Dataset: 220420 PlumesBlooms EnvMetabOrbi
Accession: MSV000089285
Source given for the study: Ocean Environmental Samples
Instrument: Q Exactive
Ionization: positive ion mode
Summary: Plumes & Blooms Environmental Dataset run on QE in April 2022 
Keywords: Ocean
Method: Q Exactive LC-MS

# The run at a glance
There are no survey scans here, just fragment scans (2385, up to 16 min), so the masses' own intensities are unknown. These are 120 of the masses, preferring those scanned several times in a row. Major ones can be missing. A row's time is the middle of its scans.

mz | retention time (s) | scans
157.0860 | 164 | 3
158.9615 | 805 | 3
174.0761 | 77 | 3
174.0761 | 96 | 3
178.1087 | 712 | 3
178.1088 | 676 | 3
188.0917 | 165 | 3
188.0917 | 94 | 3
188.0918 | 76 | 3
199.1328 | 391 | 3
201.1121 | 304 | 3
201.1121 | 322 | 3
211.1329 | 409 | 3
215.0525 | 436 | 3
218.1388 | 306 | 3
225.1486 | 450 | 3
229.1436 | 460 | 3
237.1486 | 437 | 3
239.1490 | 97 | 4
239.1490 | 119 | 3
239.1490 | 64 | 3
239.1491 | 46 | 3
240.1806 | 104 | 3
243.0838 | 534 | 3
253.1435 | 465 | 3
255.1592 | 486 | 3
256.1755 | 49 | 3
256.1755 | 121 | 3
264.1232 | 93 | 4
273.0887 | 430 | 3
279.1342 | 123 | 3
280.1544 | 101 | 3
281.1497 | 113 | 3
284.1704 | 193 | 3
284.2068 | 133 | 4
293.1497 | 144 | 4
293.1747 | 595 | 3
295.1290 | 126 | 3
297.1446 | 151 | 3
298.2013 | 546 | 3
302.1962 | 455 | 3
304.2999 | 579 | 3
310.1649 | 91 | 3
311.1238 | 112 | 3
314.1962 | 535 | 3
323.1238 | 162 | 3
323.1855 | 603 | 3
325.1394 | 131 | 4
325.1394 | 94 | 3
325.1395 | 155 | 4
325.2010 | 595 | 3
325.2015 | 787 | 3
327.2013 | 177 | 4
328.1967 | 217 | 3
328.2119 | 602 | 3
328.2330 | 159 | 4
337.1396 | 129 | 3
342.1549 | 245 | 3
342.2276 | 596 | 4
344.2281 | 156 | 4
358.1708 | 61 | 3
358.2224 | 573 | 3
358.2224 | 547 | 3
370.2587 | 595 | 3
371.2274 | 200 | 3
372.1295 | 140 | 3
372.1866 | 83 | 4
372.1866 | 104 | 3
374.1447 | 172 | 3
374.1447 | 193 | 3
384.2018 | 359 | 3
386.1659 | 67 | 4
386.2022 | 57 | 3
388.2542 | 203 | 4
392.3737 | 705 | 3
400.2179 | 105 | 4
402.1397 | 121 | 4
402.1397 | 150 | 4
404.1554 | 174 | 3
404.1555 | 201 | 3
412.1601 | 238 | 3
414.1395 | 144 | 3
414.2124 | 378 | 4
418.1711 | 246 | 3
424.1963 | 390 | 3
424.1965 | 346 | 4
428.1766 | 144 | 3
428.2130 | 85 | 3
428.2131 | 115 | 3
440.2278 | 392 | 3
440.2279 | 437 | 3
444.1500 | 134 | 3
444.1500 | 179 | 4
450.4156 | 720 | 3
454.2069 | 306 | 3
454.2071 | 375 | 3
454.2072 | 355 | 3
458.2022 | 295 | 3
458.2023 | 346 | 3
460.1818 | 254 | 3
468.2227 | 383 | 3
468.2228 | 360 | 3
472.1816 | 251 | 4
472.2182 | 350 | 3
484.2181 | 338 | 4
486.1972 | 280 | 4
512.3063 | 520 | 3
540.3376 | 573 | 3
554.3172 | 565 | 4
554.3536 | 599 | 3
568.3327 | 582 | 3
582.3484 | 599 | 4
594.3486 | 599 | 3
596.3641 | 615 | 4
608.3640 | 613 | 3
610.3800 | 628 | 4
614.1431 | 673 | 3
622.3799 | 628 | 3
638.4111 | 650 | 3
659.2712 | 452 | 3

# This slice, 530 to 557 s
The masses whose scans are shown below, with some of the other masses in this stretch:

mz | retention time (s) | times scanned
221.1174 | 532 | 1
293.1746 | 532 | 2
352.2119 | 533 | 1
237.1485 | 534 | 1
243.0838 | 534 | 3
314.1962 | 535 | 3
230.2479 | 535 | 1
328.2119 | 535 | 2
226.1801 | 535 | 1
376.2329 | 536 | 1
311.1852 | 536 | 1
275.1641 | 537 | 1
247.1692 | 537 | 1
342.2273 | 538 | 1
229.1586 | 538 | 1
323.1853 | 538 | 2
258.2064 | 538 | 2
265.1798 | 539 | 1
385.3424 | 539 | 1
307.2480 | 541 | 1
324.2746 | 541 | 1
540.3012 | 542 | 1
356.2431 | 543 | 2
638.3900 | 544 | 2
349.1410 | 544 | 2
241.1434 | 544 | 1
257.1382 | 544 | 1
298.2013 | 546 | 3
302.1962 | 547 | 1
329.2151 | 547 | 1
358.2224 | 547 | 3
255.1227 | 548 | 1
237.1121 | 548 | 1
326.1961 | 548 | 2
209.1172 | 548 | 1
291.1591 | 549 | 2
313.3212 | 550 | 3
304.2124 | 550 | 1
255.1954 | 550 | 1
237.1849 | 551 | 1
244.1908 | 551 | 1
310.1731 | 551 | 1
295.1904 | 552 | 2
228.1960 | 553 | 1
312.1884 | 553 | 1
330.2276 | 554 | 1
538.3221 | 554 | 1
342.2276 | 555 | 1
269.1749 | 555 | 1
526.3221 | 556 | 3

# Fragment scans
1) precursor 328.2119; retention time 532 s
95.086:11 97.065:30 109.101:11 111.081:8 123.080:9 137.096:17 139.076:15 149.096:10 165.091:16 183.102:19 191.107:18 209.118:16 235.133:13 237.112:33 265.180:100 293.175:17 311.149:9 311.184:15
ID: Ion C17H30NO5+, likely [M+NH4]+ of C17H26O5; structure open. Estimated probability 0.94.
Peaks: 293.175 C17H25O4+ (loss of H2O + NH3); 265.180 C16H25O3+ (loss of CH5NO2); 235.133 C14H19O3+; 209.118 C12H17O3+; 183.102 C10H15O3+; 165.091 C10H13O2+; 149.096 C10H13O+; 139.076 C8H11O2+; 137.096 C9H13O+; 123.080 C8H11O+; 111.081 C7H11O+; 109.101 C8H13+; 97.065 C6H9O+; 95.086 C7H11+

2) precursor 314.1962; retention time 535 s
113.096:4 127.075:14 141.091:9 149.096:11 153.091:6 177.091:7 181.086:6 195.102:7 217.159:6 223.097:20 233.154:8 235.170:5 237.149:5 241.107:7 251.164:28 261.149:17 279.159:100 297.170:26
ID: Ion C16H28NO5+, likely [M+NH4]+ of C16H24O5; structure open. Estimated probability 1.00.
Peaks: 297.170 C16H25O5+ (loss of NH3); 279.159 C16H23O4+ (loss of H2O + NH3); 261.149 C16H21O3+ (loss of 2 H2O + NH3); 251.164 C15H23O3+ (loss of CH5NO2); 241.107 C12H17O5+ (loss of C4H11N); 237.149 C14H21O3+ (loss of C2H7NO2); 235.170 C15H23O2+ (loss of CH5NO3); 233.154 C15H21O2+; 217.159 C15H21O+; 195.102 C11H15O3+; 181.086 C10H13O3+; 153.091 C9H13O2+; 149.096 C10H13O+; 141.091 C8H13O2+; 127.075 C7H11O2+

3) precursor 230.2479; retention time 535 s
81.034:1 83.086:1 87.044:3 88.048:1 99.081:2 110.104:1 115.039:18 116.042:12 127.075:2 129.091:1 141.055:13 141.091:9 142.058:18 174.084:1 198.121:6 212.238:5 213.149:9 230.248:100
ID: Tentative composition C14H32NO+. This spectrum alone may not be enough to confirm it.

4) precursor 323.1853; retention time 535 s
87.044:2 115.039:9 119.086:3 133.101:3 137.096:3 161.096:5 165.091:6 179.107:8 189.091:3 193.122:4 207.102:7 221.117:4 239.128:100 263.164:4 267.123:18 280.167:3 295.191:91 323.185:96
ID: Ion formula C18H27O5+; adduct and structure open. Estimated probability 0.99.
Peaks: 323.185 C18H27O5+ (precursor); 295.191 C17H27O4+ (loss of CO); 267.123 C14H19O5+ (loss of C4H8); 239.128 C13H19O4+ (loss of C5H8O); 207.102 C12H15O3+; 193.122 C12H17O2+; 179.107 C11H15O2+; 165.091 C10H13O2+; 161.096 C11H13O+; 115.039 C5H7O3+

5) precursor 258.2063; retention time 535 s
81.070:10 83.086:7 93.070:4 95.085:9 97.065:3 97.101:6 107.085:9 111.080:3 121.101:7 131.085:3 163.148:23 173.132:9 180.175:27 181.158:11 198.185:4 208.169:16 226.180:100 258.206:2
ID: Ion formula C14H28NO3+; adduct and structure open. Estimated probability 1.00. Class: Fatty Acyls.
Peaks: 258.206 C14H28NO3+ (precursor); 226.180 C13H24NO2+ (loss of CH4O); 208.169 C13H22NO+; 198.185 C12H24NO+ (loss of C2H4O2); 181.158 C12H21O+ (loss of C2H7NO2); 180.175 C12H22N+ (loss of C2H6O3); 173.132 C13H17+; 163.148 C12H19+; 121.101 C9H13+; 107.085 C8H11+; 97.101 C7H13+; 95.085 C7H11+; 93.070 C7H9+; 83.086 C6H11+; 81.070 C6H9+

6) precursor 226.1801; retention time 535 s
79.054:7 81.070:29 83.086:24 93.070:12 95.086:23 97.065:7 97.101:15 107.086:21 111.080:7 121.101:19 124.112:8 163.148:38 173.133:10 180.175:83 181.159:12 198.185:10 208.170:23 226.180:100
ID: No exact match. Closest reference: Brassylic acid, O=C(O)CCCCCCCCCCCC(=O)O ([M+H-H2O]+ 227.1642), shifted by -0.9840 (+HN -O). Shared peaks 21, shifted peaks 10. That gives C13H24NO2+. Likely change: O replaced by NH (such as acid to amide). The formula is firmer than the structure.
Peaks: 226.180 C13H24NO2+ (precursor); 208.170 C13H22NO+ (loss of H2O); 181.159 C12H21O+ (loss of CH3NO); 180.175 C12H22N+ (loss of CH2O2); 173.133 C13H17+ (loss of 2 H2O + NH3); 163.148 C12H19+ (loss of CH5NO2); 124.112 C8H14N+; 121.101 C9H13+; 111.080 C7H11O+; 107.086 C8H11+; 97.101 C7H13+; 97.065 C6H9O+; 95.086 C7H11+; 93.070 C7H9+; 83.086 C6H11+; 81.070 C6H9+; 79.054 C6H7+

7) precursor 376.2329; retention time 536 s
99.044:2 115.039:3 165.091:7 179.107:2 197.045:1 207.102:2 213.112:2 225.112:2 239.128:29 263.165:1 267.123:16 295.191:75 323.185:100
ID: Tentative composition C18H34NO7+. Estimated probability 0.70.
Peaks: 323.185 C18H27O5+ (loss of 2 H2O + NH3); 295.191 C17H27O4+; 165.091 C10H13O2+

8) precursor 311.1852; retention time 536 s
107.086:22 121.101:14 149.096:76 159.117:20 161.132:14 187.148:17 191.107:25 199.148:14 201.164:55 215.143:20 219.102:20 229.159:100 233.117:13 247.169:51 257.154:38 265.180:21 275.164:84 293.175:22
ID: Ion formula C17H27O5+; adduct and structure open. Estimated probability 1.00.
Peaks: 293.175 C17H25O4+ (loss of H2O); 275.164 C17H23O3+ (loss of 2 H2O); 265.180 C16H25O3+ (loss of CH2O2); 257.154 C17H21O2+ (loss of 3 H2O); 247.169 C16H23O2+ (loss of CH2O2 + H2O); 233.117 C14H17O3+; 229.159 C16H21O+; 215.143 C15H19O+; 201.164 C15H21+; 199.148 C15H19+; 191.107 C12H15O2+; 187.148 C14H19+; 161.132 C12H17+; 159.117 C12H15+; 149.096 C10H13O+; 121.101 C9H13+; 107.086 C8H11+

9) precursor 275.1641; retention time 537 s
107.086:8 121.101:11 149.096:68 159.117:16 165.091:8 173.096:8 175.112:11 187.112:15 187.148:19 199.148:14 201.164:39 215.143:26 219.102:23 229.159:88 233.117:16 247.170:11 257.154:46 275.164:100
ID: Appears at about the same time as scan 1, and the two masses fit one molecule, C17H26O5, as [M+NH4]+ there and [M+H-2H2O]+ here. So this ion is probably C17H23O3+.
Peaks: 275.164 C17H23O3+ (precursor); 257.154 C17H21O2+ (loss of H2O); 247.170 C16H23O2+ (loss of CO); 229.159 C16H21O+ (loss of CH2O2); 219.102 C13H15O3+ (loss of C4H8); 215.143 C15H19O+ (loss of C2H4O2); 201.164 C15H21+ (loss of C2H2O3); 187.148 C14H19+ (loss of C3H4O3); 187.112 C13H15O+ (loss of C4H8O2); 175.112 C12H15O+; 173.096 C12H13O+; 165.091 C10H13O2+; 159.117 C12H15+; 149.096 C10H13O+; 121.101 C9H13+; 107.086 C8H11+

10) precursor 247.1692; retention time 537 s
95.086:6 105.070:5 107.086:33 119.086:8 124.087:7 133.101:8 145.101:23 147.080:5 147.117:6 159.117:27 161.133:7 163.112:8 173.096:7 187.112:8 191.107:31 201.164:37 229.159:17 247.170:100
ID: Ion formula C16H23O2+; adduct and structure open. Estimated probability 1.00.
Peaks: 247.170 C16H23O2+ (precursor); 229.159 C16H21O+ (loss of H2O); 201.164 C15H21+ (loss of CH2O2); 191.107 C12H15O2+ (loss of C4H8); 187.112 C13H15O+ (loss of C3H8O); 173.096 C12H13O+ (loss of C4H10O); 163.112 C11H15O+ (loss of C5H8O); 161.133 C12H17+ (loss of C4H6O2); 159.117 C12H15+ (loss of C4H8O2); 147.117 C11H15+; 147.080 C10H11O+; 145.101 C11H13+; 133.101 C10H13+; 119.086 C9H11+; 107.086 C8H11+; 105.070 C8H9+; 95.086 C7H11+

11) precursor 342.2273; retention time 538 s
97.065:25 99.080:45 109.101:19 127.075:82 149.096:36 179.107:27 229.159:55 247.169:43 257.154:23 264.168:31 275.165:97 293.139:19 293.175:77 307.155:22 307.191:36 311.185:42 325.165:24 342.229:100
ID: Ion formula C18H32NO5+; adduct and structure open. Estimated probability 0.99.
Peaks: 342.229 C18H32NO5+ (precursor); 311.185 C17H27O5+ (loss of CH5N); 307.191 C18H27O4+ (loss of H2O + NH3); 293.175 C17H25O4+; 275.165 C17H23O3+; 257.154 C17H21O2+; 247.169 C16H23O2+; 229.159 C16H21O+; 179.107 C11H15O2+; 149.096 C10H13O+; 127.075 C7H11O2+; 109.101 C8H13+; 99.080 C6H11O+; 97.065 C6H9O+

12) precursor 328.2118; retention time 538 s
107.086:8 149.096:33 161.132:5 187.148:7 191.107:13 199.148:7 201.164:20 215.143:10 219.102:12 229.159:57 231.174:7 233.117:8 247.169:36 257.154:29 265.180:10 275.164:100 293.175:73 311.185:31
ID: Ion formula C17H30NO5+; adduct and structure open. Estimated probability 1.00.
Peaks: 311.185 C17H27O5+ (loss of NH3); 293.175 C17H25O4+ (loss of H2O + NH3); 275.164 C17H23O3+ (loss of 2 H2O + NH3); 265.180 C16H25O3+ (loss of CH5NO2); 257.154 C17H21O2+; 247.169 C16H23O2+; 233.117 C14H17O3+; 231.174 C16H23O+; 229.159 C16H21O+; 215.143 C15H19O+; 201.164 C15H21+; 199.148 C15H19+; 187.148 C14H19+; 161.132 C12H17+; 149.096 C10H13O+; 107.086 C8H11+

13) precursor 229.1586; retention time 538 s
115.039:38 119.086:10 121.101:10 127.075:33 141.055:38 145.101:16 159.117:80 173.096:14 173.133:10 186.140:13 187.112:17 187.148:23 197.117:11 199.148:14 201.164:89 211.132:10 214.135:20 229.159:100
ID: Ion formula C16H21O+; adduct and structure open. Estimated probability 1.00.
Peaks: 229.159 C16H21O+ (precursor); 214.135 C15H18O+•; 201.164 C15H21+ (loss of CO); 199.148 C15H19+ (loss of CH2O); 187.148 C14H19+ (loss of C2H2O); 187.112 C13H15O+ (loss of C3H6); 186.140 C14H18+•; 173.133 C13H17+ (loss of C3H4O); 173.096 C12H13O+ (loss of C4H8); 159.117 C12H15+ (loss of C4H6O); 145.101 C11H13+ (loss of C5H8O); 121.101 C9H13+; 119.086 C9H11+

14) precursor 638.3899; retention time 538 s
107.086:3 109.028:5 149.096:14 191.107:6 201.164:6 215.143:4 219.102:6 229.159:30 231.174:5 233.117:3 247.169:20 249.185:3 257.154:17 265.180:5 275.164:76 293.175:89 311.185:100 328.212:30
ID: Ion formula C34H56NO10+; adduct and structure open. Estimated probability 0.91.
Peaks: 328.212 C17H30NO5+; 311.185 C17H27O5+; 293.175 C17H25O4+; 275.164 C17H23O3+; 265.180 C16H25O3+; 257.154 C17H21O2+; 247.169 C16H23O2+; 231.174 C16H23O+; 229.159 C16H21O+; 219.102 C13H15O3+; 201.164 C15H21+; 191.107 C12H15O2+; 149.096 C10H13O+; 109.028 C6H5O2+

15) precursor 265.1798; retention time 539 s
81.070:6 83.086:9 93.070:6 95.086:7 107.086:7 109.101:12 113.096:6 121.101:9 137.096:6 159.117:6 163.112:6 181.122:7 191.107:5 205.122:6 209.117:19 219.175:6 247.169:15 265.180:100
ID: Ion formula C16H25O3+; adduct and structure open. Estimated probability 0.99.
Peaks: 265.180 C16H25O3+ (precursor); 247.169 C16H23O2+ (loss of H2O); 219.175 C15H23O+ (loss of CH2O2); 209.117 C12H17O3+ (loss of C4H8); 205.122 C13H17O2+ (loss of C3H8O); 191.107 C12H15O2+ (loss of C4H10O); 181.122 C11H17O2+ (loss of C5H8O); 163.112 C11H15O+; 159.117 C12H15+; 137.096 C9H13O+; 121.101 C9H13+; 113.096 C7H13O+; 109.101 C8H13+; 107.086 C8H11+; 95.086 C7H11+; 93.070 C7H9+; 83.086 C6H11+; 81.070 C6H9+

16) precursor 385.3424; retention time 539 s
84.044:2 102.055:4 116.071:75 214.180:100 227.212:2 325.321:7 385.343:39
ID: Ion C22H45N2O3+, likely [M+H]+ of C22H44N2O3; structure open. Estimated probability 0.99. Class: Organonitrogen compounds.
Peaks: 385.343 C22H45N2O3+ (precursor); 325.321 C20H41N2O+ (loss of C2H4O2); 214.180 C12H24NO2+; 116.071 C5H10NO2+

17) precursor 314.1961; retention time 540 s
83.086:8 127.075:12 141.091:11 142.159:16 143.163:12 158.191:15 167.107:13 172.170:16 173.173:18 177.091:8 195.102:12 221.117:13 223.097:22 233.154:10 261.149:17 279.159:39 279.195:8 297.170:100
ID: Ion C16H28NO5+, likely [M+NH4]+ of C16H24O5; structure open. Estimated probability 0.99.
Peaks: 297.170 C16H25O5+ (loss of NH3); 279.159 C16H23O4+ (loss of H2O + NH3); 261.149 C16H21O3+ (loss of 2 H2O + NH3); 233.154 C15H21O2+; 221.117 C13H17O3+; 195.102 C11H15O3+; 172.170 C10H22NO+; 167.107 C10H15O2+; 158.191 C10H24N+; 141.091 C8H13O2+; 127.075 C7H11O2+; 83.086 C6H11+
Possible structures for C16H24O5 [M+NH4]+ (probability): CC1CC(C)C2C(C)C(=O)OC3OC4(C)CCC1C32OO4 0.07; Pestalotheol F, CC1(C)CC(=O)C2=C(CC3CC(C(C)(C)O)OC3C2O)O1 0.05; CC1CC2C(C)C(=O)OC3OC4(C)CCC(C1C)C32OO4 0.04; 3,4-dimethyl-5-carboxybutyl-2-furanpentanoic acid, Cc1c(CCCCC(=O)O)oc(CCCCC(=O)O)c1C 0.04; something else 0.80

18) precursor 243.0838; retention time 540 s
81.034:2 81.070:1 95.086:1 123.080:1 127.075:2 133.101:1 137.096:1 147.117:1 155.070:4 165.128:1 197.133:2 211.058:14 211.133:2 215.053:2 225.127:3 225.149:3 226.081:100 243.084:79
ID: Ion C15H15OS+, likely [M+H]+ of C15H14OS; structure open. Estimated probability 0.88.
Peaks: 243.084 C15H15OS+ (precursor); 226.081 C15H14S+•; 211.058 C14H11S+ (loss of CH4O)
Possible structures for C15H14OS [M+H]+ (probability): 9,9-dimethylthioxanthene 10-oxide, CC1(C)c2ccccc2S(=O)c2ccccc21 0.10; 2,7-dimethyl-9H-thioxanthene 10-oxide, Cc1ccc2c(c1)Cc1cc(C)ccc1S2=O 0.07; 2-ethyl-8-methyldibenzothiophene 5-oxide, CCc1ccc2c(c1)-c1cc(C)ccc1S2=O 0.04; 1,2-dimethyl-9H-thioxanthene 10-oxide, Cc1ccc2c(c1C)Cc1ccccc1S2=O 0.04; something else 0.75

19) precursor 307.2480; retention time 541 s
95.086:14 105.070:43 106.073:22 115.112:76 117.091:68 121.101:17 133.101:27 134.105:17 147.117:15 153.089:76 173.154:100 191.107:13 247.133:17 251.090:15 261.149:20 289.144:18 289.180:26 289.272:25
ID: Tentative composition C16H35O5+. Estimated probability 0.57.
Peaks: 173.154 C10H21O2+; 147.117 C11H15+; 133.101 C10H13+; 121.101 C9H13+; 117.091 C6H13O2+; 115.112 C7H15O+; 105.070 C8H9+; 95.086 C7H11+
Possible structures for C16H34O5 [M+H]+ (probability): 2-[2-[2-(2-butoxypropoxy)propoxy]propoxy]propan-1-ol, CCCCOC(C)COC(C)COC(C)COC(C)CO 0.13; something else 0.87

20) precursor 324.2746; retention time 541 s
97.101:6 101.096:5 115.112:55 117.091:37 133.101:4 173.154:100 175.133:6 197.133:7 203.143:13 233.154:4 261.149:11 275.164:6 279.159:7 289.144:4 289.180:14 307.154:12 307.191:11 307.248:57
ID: Ion C16H38NO5+, likely [M+NH4]+ of C16H34O5; structure open. Estimated probability 0.95. Class: Organooxygen compounds.
Peaks: 307.248 C16H35O5+ (loss of NH3); 175.133 C9H19O3+; 173.154 C10H21O2+; 133.101 C10H13+; 117.091 C6H13O2+; 115.112 C7H15O+; 101.096 C6H13O+; 97.101 C7H13+
Possible structures for C16H34O5 [M+NH4]+ (probability): CCCCOCC(C)OCC(C)OCC(C)OCC(C)O 0.45; 3-[3-[3-(3-butoxypropoxy)propoxy]propoxy]propan-1-ol, CCCCOCCCOCCCOCCCOCCCO 0.16; 2-[2-[2-(2-butoxypropoxy)propoxy]propoxy]propan-1-ol, CCCCOC(C)COC(C)COC(C)COC(C)CO 0.04; something else 0.35

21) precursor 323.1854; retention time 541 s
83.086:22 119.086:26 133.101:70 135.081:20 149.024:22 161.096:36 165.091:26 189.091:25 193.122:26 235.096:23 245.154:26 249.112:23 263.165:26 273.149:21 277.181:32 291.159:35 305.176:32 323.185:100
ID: Ion formula C18H27O5+; adduct and structure open. Estimated probability 0.98.
Peaks: 323.185 C18H27O5+ (precursor); 305.176 C18H25O4+ (loss of H2O); 291.159 C17H23O4+ (loss of CH4O); 277.181 C17H25O3+ (loss of CH2O2); 273.149 C17H21O3+; 263.165 C16H23O3+ (loss of C2H4O2); 249.112 C14H17O4+ (loss of C4H10O); 245.154 C16H21O2+ (loss of C2H6O3); 235.096 C13H15O4+ (loss of C5H12O); 193.122 C12H17O2+; 189.091 C12H13O2+; 165.091 C10H13O2+; 161.096 C11H13O+; 149.024 C8H5O3+; 135.081 C9H11O+; 133.101 C10H13+; 119.086 C9H11+; 83.086 C6H11+

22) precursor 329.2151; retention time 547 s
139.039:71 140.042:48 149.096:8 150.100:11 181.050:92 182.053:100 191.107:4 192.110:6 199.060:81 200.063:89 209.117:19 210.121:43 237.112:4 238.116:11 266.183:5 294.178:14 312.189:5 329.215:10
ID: Tentative composition C18H33O3S+. This spectrum alone may not be enough to confirm it. Much of the strong signal is not assigned to this ion.

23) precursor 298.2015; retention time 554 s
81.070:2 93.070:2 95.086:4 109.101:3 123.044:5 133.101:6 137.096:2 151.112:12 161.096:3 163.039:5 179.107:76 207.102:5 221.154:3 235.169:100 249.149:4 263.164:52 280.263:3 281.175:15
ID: Ion C16H28NO4+, likely [M+NH4]+ of C16H24O4; structure open. Estimated probability 0.98.
Peaks: 281.175 C16H25O4+ (loss of NH3); 263.164 C16H23O3+ (loss of H2O + NH3); 249.149 C15H21O3+; 235.169 C15H23O2+ (loss of CH5NO2); 179.107 C11H15O2+; 163.039 C9H7O3+; 151.112 C10H15O+; 133.101 C10H13+; 123.044 C7H7O2+; 95.086 C7H11+

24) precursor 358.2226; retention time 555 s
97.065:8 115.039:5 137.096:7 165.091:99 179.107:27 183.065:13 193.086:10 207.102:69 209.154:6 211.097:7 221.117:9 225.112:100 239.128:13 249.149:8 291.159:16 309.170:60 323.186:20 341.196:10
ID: Ion C18H32NO6+, likely [M+NH4]+ of C18H28O6; structure open. Estimated probability 0.99.
Peaks: 341.196 C18H29O6+ (loss of NH3); 323.186 C18H27O5+ (loss of H2O + NH3); 309.170 C17H25O5+; 291.159 C17H23O4+; 249.149 C15H21O3+; 239.128 C13H19O4+; 225.112 C12H17O4+; 211.097 C11H15O4+; 209.154 C13H21O2+; 193.086 C11H13O3+; 183.065 C9H11O4+; 179.107 C11H15O2+; 165.091 C10H13O2+; 137.096 C9H13O+; 115.039 C5H7O3+; 97.065 C6H9O+

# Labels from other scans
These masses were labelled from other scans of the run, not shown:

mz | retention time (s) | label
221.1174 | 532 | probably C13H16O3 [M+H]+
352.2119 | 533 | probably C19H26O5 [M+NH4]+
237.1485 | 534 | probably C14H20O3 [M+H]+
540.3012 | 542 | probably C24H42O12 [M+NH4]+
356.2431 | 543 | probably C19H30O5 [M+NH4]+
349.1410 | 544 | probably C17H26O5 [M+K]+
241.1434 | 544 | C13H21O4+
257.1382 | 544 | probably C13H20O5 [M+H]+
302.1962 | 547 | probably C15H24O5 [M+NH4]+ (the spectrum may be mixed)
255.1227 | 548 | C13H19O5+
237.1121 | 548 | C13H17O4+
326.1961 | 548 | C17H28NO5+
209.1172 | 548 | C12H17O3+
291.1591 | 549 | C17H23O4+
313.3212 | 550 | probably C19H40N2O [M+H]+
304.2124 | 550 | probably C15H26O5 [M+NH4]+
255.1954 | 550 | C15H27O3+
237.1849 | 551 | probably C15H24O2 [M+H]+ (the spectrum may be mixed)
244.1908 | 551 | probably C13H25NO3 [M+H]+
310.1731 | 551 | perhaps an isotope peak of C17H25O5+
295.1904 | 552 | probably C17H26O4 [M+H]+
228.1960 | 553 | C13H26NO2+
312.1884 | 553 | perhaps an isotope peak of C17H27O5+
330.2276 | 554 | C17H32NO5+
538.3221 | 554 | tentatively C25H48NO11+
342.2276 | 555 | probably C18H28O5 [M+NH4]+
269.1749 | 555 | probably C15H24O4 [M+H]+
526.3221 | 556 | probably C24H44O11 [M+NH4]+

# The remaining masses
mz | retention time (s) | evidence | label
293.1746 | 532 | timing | probably [M+H-H2O]+ of the molecule that gives 328.2119 (C17H26O5)
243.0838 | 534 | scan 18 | probably C15H14OS [M+H]+
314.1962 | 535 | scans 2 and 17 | probably C16H24O5 [M+NH4]+
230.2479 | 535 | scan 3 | tentatively C14H32NO+
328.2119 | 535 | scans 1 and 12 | probably C17H26O5 [M+NH4]+
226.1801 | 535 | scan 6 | C13H24NO2+
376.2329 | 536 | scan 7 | tentatively C18H34NO7+
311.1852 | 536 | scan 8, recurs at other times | C17H27O5+ (perhaps background, or a peak's tail)
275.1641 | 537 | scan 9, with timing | probably [M+H-2H2O]+ of the molecule that gives 328.2119 (C17H26O5)
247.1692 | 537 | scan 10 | C16H23O2+
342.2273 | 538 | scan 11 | C18H32NO5+
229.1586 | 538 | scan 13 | C16H21O+
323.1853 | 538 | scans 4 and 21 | C18H27O5+
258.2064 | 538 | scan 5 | C14H28NO3+
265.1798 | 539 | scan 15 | C16H25O3+
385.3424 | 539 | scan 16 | probably C22H44N2O3 [M+H]+
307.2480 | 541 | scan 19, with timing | probably [M+H]+ of the molecule that gives 324.2746 (C16H34O5)
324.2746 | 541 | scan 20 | probably C16H34O5 [M+NH4]+
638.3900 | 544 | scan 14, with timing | probably [2M+NH4]+ of the molecule that gives 349.1410 (C17H26O5)
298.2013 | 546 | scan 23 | probably C16H24O4 [M+NH4]+
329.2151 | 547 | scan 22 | tentatively C18H33O3S+ (the spectrum may be mixed)
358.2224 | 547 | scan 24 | probably C18H28O6 [M+NH4]+

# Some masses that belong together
- At 535 s, 3 masses probably come from one molecule, C17H26O5: 328.2119 [M+NH4]+, 293.1746 [M+H-H2O]+ and 275.1641 [M+H-2H2O]+.
- At 541 s, 2 masses probably come from one molecule, C16H34O5: 324.2746 [M+NH4]+ and 307.2480 [M+H]+.
- At 544 s, 2 masses probably come from one molecule, C17H26O5: 349.1410 [M+K]+ and 638.3900 [2M+NH4]+.